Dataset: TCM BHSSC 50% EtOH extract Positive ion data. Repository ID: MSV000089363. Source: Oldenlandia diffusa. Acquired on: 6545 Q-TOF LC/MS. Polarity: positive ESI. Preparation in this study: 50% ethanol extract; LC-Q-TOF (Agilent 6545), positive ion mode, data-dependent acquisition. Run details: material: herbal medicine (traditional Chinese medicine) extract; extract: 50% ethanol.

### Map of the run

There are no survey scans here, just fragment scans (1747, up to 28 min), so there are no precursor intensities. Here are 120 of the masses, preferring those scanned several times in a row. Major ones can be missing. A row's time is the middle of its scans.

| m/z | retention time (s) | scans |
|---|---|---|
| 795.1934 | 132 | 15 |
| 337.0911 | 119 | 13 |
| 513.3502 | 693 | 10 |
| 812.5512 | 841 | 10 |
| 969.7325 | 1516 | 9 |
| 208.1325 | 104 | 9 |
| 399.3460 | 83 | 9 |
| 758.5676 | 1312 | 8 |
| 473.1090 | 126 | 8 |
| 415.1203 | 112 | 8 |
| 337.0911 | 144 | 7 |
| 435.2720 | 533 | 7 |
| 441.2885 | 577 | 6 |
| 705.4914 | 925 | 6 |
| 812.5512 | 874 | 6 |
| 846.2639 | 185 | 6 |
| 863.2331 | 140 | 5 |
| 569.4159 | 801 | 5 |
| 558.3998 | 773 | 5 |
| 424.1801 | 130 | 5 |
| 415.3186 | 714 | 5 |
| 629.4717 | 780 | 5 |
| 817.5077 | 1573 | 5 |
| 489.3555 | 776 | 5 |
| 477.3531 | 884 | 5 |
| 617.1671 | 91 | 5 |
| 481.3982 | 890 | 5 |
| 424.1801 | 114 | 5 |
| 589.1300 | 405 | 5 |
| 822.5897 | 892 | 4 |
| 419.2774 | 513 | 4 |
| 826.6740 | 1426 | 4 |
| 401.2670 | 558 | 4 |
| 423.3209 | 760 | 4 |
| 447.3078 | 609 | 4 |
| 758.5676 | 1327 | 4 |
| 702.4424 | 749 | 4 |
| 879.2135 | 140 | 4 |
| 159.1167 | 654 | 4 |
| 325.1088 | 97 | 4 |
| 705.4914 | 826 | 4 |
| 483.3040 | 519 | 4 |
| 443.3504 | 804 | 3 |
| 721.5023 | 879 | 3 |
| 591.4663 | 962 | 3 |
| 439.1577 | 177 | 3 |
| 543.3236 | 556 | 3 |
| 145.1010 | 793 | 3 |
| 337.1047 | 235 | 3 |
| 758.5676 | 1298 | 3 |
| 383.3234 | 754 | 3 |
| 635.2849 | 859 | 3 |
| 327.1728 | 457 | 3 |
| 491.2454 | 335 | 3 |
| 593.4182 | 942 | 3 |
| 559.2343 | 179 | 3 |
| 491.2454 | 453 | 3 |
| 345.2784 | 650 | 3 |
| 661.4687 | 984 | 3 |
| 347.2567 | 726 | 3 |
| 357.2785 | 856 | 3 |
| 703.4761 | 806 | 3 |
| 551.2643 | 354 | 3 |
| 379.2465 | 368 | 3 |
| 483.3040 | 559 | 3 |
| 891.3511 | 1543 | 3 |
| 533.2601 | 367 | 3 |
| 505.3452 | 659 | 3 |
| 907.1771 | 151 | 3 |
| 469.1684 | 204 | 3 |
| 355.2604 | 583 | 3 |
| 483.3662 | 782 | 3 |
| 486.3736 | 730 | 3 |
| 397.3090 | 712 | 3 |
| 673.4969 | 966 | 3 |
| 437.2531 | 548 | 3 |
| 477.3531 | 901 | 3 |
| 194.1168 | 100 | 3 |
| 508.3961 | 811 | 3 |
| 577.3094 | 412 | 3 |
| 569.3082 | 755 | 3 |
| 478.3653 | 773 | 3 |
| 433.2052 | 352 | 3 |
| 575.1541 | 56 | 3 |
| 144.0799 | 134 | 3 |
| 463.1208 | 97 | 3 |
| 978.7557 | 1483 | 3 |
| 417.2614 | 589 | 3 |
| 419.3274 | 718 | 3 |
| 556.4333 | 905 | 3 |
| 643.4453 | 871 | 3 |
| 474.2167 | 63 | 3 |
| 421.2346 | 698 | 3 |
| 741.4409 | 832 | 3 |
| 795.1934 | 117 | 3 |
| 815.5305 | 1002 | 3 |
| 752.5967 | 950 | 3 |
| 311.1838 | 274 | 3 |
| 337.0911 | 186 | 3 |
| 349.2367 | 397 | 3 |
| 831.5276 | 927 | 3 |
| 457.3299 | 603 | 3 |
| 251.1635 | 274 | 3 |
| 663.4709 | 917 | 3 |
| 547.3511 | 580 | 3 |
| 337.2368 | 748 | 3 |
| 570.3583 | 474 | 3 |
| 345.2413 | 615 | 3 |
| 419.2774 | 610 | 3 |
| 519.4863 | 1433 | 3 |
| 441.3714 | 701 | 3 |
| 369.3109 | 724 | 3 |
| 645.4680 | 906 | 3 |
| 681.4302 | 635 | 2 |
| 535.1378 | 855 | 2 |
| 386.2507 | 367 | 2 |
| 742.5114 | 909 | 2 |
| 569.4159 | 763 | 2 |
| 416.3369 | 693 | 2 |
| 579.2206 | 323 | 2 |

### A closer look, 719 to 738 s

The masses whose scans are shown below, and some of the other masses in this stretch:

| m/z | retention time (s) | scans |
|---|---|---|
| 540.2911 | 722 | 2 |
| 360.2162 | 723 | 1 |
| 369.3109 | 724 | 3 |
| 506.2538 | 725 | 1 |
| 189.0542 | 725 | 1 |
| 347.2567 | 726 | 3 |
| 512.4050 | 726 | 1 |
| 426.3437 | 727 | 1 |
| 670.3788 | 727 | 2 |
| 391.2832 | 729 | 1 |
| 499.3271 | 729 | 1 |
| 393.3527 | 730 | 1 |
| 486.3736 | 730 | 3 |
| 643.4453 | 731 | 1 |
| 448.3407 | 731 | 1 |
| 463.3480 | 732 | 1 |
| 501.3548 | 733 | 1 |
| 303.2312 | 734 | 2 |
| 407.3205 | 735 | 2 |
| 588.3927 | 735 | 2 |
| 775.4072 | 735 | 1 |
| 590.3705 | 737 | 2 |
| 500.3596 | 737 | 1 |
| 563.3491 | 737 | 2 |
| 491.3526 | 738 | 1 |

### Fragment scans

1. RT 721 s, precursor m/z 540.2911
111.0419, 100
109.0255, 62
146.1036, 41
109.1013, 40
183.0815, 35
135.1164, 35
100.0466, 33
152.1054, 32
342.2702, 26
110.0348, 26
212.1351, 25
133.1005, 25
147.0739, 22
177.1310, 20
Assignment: Fragments with one fitting formula: 135.1164 C10H15+, 109.1013 C8H13+. No formula scored well. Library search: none.

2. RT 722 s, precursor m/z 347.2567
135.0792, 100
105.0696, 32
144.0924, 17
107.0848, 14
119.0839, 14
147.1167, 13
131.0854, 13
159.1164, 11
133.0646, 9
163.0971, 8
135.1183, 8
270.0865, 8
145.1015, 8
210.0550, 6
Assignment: The ion is C22H35O3+. Confidence 0.96. Likely class: Prenol lipids.
Assigned peaks: m/z 159.1164 C12H15+; m/z 147.1167 C11H15+; m/z 145.1015 C11H13+; m/z 135.0792 C9H11O+; m/z 133.0646 C9H9O+; m/z 131.0854 C10H11+; m/z 119.0839 C9H11+; m/z 107.0848 C8H11+; m/z 105.0696 C8H9+

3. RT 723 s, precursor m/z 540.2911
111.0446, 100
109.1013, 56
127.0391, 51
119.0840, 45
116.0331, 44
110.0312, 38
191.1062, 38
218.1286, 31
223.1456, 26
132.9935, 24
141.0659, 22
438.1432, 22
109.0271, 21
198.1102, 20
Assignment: Fragments with one fitting formula: 116.0331 C4H6NO3+, 111.0446 C6H7O2+, 109.1013 C8H13+. No formula scored well. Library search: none.

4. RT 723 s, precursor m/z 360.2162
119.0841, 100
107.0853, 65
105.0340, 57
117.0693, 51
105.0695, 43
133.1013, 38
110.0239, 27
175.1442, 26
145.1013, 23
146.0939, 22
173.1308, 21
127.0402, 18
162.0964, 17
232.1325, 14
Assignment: Ion formula probably C21H30NO4+. Confidence 0.55.
Assigned peaks: m/z 232.1325 C14H18NO2+; m/z 173.1308 C13H17+; m/z 145.1013 C11H13+; m/z 119.0841 C9H11+; m/z 117.0693 C9H9+; m/z 110.0239 C5H4NO2+; m/z 107.0853 C8H11+; m/z 105.0695 C8H9+; m/z 105.0340 C7H5O+

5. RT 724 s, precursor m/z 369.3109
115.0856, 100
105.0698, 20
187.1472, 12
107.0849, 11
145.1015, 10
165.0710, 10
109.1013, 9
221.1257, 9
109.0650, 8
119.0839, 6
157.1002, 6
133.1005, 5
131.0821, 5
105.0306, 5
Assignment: Ion formula probably C21H41N2O3+. Confidence 0.69.
Assigned peaks: m/z 187.1472 C14H19+; m/z 157.1002 C12H13+; m/z 145.1015 C11H13+; m/z 131.0821 C5H11N2O2+; m/z 119.0839 C9H11+; m/z 115.0856 C5H11N2O+; m/z 109.1013 C8H13+; m/z 109.0650 C7H9O+; m/z 107.0849 C8H11+; m/z 105.0698 C8H9+

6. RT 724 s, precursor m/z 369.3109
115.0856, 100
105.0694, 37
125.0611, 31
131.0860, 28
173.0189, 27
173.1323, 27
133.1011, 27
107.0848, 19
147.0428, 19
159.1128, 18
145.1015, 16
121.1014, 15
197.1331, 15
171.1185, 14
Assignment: Fragments with one fitting formula: 145.1015 C11H13+, 131.0860 C10H11+, 115.0856 C5H11N2O+, 105.0694 C8H9+. No formula scored well. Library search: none.

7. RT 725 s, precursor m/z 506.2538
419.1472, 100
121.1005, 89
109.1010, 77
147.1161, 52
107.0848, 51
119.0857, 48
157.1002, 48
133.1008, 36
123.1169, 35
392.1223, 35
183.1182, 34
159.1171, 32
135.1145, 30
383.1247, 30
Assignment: Fragments with one fitting formula: 159.1171 C12H15+, 147.1161 C11H15+, 123.1169 C9H15+, 119.0857 C9H11+, 109.1010 C8H13+. No formula scored well. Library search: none.

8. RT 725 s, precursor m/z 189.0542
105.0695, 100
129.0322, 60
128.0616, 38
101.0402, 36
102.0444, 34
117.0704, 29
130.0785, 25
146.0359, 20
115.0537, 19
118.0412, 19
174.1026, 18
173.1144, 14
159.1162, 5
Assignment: Ion C11H9O3+, likely [M+H]+ of C11H8O3; structure open. Confidence 0.94.
Candidates for C11H8O3 [M+H]+, with the chance of each: 3-(furan-3-yl)-6-methylcyclohexa-3,5-diene-1,2-dione, CC1=CC=C(c2ccoc2)C(=O)C1=O, p=17%; something else, p=83%
Assigned peaks: m/z 129.0322 C9H5O+ (loss of C2H4O2); m/z 117.0704 C9H9+ (loss of C2O3); m/z 115.0537 C9H7+ (loss of C2H2O3); m/z 105.0695 C8H9+ (loss of C3O3)

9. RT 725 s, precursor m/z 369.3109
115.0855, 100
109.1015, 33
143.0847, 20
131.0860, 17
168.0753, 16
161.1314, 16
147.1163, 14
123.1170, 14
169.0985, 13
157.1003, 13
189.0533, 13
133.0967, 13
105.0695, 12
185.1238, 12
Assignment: Fragments with one fitting formula: 147.1163 C11H15+, 131.0860 C10H11+, 123.1170 C9H15+, 115.0855 C5H11N2O+, 109.1015 C8H13+, 105.0695 C8H9+. Formula candidates: C21H41N2O3+, score 0.46. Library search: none.

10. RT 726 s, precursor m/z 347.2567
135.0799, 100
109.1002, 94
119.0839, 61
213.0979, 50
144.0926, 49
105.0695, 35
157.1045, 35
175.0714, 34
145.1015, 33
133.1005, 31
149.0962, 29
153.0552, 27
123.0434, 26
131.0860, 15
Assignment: Ion formula probably C22H35O3+. Confidence 0.68.
Assigned peaks: m/z 153.0552 C8H9O3+; m/z 149.0962 C10H13O+; m/z 145.1015 C11H13+; m/z 135.0799 C9H11O+; m/z 131.0860 C10H11+; m/z 123.0434 C7H7O2+; m/z 119.0839 C9H11+; m/z 109.1002 C8H13+; m/z 105.0695 C8H9+

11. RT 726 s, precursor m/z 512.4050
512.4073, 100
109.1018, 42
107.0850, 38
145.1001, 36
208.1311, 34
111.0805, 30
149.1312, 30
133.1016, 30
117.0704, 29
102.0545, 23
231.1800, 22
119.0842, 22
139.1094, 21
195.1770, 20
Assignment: Fragments with one fitting formula: 117.0704 C9H9+, 109.1018 C8H13+, 107.0850 C8H11+, 102.0545 C4H8NO2+. No formula scored well. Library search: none.

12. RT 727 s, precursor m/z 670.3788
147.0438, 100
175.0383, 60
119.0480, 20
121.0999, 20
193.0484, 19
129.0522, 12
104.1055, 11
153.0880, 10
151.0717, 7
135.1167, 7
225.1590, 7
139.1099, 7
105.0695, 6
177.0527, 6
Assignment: Ion formula probably C34H56NO12+. Confidence 0.57.
Assigned peaks: m/z 193.0484 C10H9O4+; m/z 177.0527 C10H9O3+; m/z 175.0383 C10H7O3+; m/z 147.0438 C9H7O2+; m/z 139.1099 C9H15O+; m/z 135.1167 C10H15+; m/z 119.0480 C8H7O+; m/z 105.0695 C8H9+

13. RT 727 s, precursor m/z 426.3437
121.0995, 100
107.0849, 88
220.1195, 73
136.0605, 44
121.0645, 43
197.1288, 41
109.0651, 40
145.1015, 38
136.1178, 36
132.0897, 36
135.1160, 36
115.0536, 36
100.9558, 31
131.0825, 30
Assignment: Fragments with one fitting formula: 145.1015 C11H13+, 115.0536 C9H7+. No formula scored well. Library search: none.

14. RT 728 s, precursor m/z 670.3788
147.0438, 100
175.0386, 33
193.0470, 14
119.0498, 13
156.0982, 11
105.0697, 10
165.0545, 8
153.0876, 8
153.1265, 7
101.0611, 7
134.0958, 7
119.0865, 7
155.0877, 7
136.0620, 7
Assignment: Fragments with one fitting formula: 134.0958 C9H12N+, 105.0697 C8H9+. No formula scored well. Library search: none.

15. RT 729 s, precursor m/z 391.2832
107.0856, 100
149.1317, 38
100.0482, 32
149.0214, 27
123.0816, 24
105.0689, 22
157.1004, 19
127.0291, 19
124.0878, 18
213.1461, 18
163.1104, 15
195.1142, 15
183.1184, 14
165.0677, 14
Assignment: Ion formula probably C24H39O4+. This spectrum alone may not be enough to confirm it. Confidence 0.62.
Candidates for C24H38O4 [M+H]+, with the chance of each: Apocholic acid, CC(CCC(=O)O)C1CCC2=C3CCC4CC(O)CCC4(C)C3CC(O)C21C, p=17%; 3beta-Hydroxy-11-oxo-5beta-cholan-24-oic Acid, CC(CCC(=O)O)C1CCC2C3CCC4CC(O)CCC4(C)C3C(=O)CC12C, p=3%; CC(CCC(=O)O)C1CCC2C3CCC4CCCCC4(C)C3C(=O)C(O)C12C, p=3%; something else, p=77%
Assigned peaks: m/z 213.1461 C12H21O3+; m/z 163.1104 C11H15O+; m/z 157.1004 C12H13+; m/z 149.1317 C11H17+; m/z 149.0214 C8H5O3+; m/z 107.0856 C8H11+; m/z 105.0689 C8H9+

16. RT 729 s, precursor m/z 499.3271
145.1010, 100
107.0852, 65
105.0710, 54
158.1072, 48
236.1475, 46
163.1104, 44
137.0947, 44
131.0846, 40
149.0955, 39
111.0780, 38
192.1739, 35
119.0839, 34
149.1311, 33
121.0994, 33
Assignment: Fragments with one fitting formula: 145.1010 C11H13+, 107.0852 C8H11+. No formula scored well. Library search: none.

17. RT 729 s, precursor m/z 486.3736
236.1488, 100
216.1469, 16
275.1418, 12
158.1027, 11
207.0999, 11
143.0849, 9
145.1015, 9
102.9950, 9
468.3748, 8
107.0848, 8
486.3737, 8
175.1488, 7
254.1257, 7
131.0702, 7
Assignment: Fragments with one fitting formula: 145.1015 C11H13+, 143.0849 C11H11+. No formula scored well. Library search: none.

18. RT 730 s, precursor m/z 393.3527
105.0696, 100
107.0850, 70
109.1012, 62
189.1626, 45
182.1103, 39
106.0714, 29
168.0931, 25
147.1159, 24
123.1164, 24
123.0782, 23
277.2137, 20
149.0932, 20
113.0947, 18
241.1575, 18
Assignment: Fragments with one fitting formula: 123.1164 C9H15+, 109.1012 C8H13+, 107.0850 C8H11+, 105.0696 C8H9+. Formula candidates: C29H45+, score 0.22. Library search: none.

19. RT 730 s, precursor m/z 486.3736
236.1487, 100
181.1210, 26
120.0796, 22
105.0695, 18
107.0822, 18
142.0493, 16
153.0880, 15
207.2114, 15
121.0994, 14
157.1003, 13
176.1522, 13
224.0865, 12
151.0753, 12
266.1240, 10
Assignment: Fragments with one fitting formula: 142.0493 C6H8NO3+, 105.0695 C8H9+. No formula scored well. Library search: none.

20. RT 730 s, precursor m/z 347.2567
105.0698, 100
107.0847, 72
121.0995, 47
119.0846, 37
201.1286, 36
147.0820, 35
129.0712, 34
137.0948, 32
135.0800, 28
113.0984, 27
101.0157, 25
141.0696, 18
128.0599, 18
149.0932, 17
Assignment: Ion formula probably C22H35O3+. Confidence 0.73.
Assigned peaks: m/z 141.0696 C11H9+; m/z 137.0948 C9H13O+; m/z 135.0800 C9H11O+; m/z 119.0846 C9H11+; m/z 107.0847 C8H11+; m/z 105.0698 C8H9+

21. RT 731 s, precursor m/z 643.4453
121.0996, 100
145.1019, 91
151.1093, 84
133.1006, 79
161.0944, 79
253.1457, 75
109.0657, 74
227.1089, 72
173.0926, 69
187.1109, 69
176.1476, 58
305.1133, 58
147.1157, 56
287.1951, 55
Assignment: Fragments with one fitting formula: 109.0657 C7H9O+. No formula scored well. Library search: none.

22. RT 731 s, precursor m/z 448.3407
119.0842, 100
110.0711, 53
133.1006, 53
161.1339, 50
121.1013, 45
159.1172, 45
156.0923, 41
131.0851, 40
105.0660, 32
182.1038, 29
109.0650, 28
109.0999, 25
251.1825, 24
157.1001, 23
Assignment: Ion formula probably C27H46NO4+. Confidence 0.81.
Assigned peaks: m/z 159.1172 C12H15+; m/z 157.1001 C12H13+; m/z 131.0851 C10H11+; m/z 119.0842 C9H11+; m/z 109.0999 C8H13+; m/z 109.0650 C7H9O+

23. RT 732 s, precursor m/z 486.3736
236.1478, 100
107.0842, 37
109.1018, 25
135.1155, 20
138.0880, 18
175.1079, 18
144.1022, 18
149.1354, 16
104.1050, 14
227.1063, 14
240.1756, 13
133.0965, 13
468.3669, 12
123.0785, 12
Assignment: Fragments with one fitting formula: 144.1022 C7H14NO2+, 109.1018 C8H13+. No formula scored well. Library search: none.

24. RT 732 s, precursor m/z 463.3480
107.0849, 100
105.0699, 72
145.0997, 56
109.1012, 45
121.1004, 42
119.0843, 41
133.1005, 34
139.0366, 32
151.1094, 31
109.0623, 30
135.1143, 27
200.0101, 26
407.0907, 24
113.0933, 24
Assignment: Fragments with one fitting formula: 109.1012 C8H13+, 105.0699 C8H9+. No formula scored well. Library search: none.

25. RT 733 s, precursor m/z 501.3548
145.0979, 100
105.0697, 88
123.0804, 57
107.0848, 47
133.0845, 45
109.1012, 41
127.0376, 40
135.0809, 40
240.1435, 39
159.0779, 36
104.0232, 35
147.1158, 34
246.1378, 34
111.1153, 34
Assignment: Ion formula probably C31H49O5+. Confidence 0.66.
Assigned peaks: m/z 147.1158 C11H15+; m/z 135.0809 C9H11O+; m/z 127.0376 C6H7O3+; m/z 123.0804 C8H11O+; m/z 111.1153 C8H15+; m/z 109.1012 C8H13+; m/z 107.0848 C8H11+; m/z 105.0697 C8H9+

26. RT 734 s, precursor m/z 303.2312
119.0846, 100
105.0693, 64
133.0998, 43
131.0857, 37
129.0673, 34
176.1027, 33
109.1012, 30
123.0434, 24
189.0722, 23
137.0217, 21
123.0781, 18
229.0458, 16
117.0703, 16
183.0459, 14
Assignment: Ion C20H31O2+, likely [M+H]+ of C20H30O2; structure open. Confidence 0.80.
Candidates for C20H30O2 [M+H]+, with the chance of each: Metenolone, CC1=CC(=O)CC2CCC3C4CCC(O)C4(C)CCC3C12C, p=16%; something else, p=84%
Assigned peaks: m/z 131.0857 C10H11+; m/z 123.0434 C7H7O2+; m/z 119.0846 C9H11+; m/z 117.0703 C9H9+; m/z 109.1012 C8H13+; m/z 105.0693 C8H9+

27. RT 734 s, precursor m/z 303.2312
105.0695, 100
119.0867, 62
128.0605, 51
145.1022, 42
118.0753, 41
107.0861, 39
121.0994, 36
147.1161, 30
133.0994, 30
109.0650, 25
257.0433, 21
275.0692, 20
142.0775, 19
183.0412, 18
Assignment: The ion is C20H31O2+.

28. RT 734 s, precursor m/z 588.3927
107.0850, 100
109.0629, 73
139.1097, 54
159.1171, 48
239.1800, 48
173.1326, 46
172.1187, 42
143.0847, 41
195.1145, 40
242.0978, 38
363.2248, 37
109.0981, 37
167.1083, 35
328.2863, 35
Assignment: Fragments with one fitting formula: 173.1326 C13H17+, 159.1171 C12H15+, 107.0850 C8H11+. No formula scored well. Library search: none.

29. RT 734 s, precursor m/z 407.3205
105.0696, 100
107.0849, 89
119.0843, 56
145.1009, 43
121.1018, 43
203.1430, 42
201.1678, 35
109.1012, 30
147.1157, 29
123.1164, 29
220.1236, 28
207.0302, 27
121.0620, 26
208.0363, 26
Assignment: Fragments with one fitting formula: 145.1009 C11H13+, 123.1164 C9H15+, 109.1012 C8H13+, 107.0849 C8H11+, 105.0696 C8H9+. No formula scored well. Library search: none.

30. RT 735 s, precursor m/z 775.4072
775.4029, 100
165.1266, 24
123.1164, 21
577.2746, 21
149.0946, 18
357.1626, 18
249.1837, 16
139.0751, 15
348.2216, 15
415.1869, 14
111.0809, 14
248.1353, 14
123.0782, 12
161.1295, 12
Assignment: Ion formula probably C36H64NaO16+. This ion alone may not settle the call. Confidence 0.66.
Assigned peaks: m/z 775.4029 C36H64NaO16+ (precursor); m/z 165.1266 C11H17O+; m/z 149.0946 C10H13O+; m/z 139.0751 C8H11O2+; m/z 123.1164 C9H15+; m/z 123.0782 C6H12NaO+; m/z 111.0809 C7H11O+

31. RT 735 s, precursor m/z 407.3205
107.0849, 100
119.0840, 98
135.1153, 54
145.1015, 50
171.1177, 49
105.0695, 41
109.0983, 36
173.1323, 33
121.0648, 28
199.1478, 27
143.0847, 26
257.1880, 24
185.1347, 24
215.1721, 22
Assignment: Fragments with one fitting formula: 173.1323 C13H17+, 145.1015 C11H13+, 107.0849 C8H11+, 105.0695 C8H9+. No formula scored well. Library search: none.

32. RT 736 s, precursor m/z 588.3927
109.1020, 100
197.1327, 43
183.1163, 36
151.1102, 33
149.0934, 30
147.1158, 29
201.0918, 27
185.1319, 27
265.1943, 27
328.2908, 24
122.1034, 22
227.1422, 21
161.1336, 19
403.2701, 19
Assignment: Fragments with one fitting formula: 109.1020 C8H13+. No formula scored well. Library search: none.

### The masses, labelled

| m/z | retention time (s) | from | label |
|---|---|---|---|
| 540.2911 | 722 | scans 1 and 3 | no label |
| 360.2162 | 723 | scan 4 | tentatively C21H30NO4+ |
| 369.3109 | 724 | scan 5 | tentatively C21H41N2O3+ |
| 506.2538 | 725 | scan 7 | no label |
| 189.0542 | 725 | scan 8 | probably C11H8O3 [M+H]+ |
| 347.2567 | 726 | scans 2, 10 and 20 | C22H35O3+ |
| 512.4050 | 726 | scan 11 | no label |
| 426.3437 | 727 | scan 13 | no label |
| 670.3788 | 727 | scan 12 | tentatively C34H56NO12+ |
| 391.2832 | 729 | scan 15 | tentatively C24H39O4+ |
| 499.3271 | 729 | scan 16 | no label |
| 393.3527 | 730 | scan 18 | no label |
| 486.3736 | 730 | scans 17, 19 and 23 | no label |
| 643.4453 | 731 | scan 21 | no label |
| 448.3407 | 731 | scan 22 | tentatively C27H46NO4+ |
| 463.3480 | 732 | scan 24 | no label |
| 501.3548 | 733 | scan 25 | tentatively C31H49O5+ |
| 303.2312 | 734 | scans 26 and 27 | probably C20H30O2 [M+H]+ |
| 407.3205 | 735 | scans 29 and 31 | no label |
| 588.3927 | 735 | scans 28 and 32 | no label |
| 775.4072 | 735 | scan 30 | tentatively C36H64NaO16+ |
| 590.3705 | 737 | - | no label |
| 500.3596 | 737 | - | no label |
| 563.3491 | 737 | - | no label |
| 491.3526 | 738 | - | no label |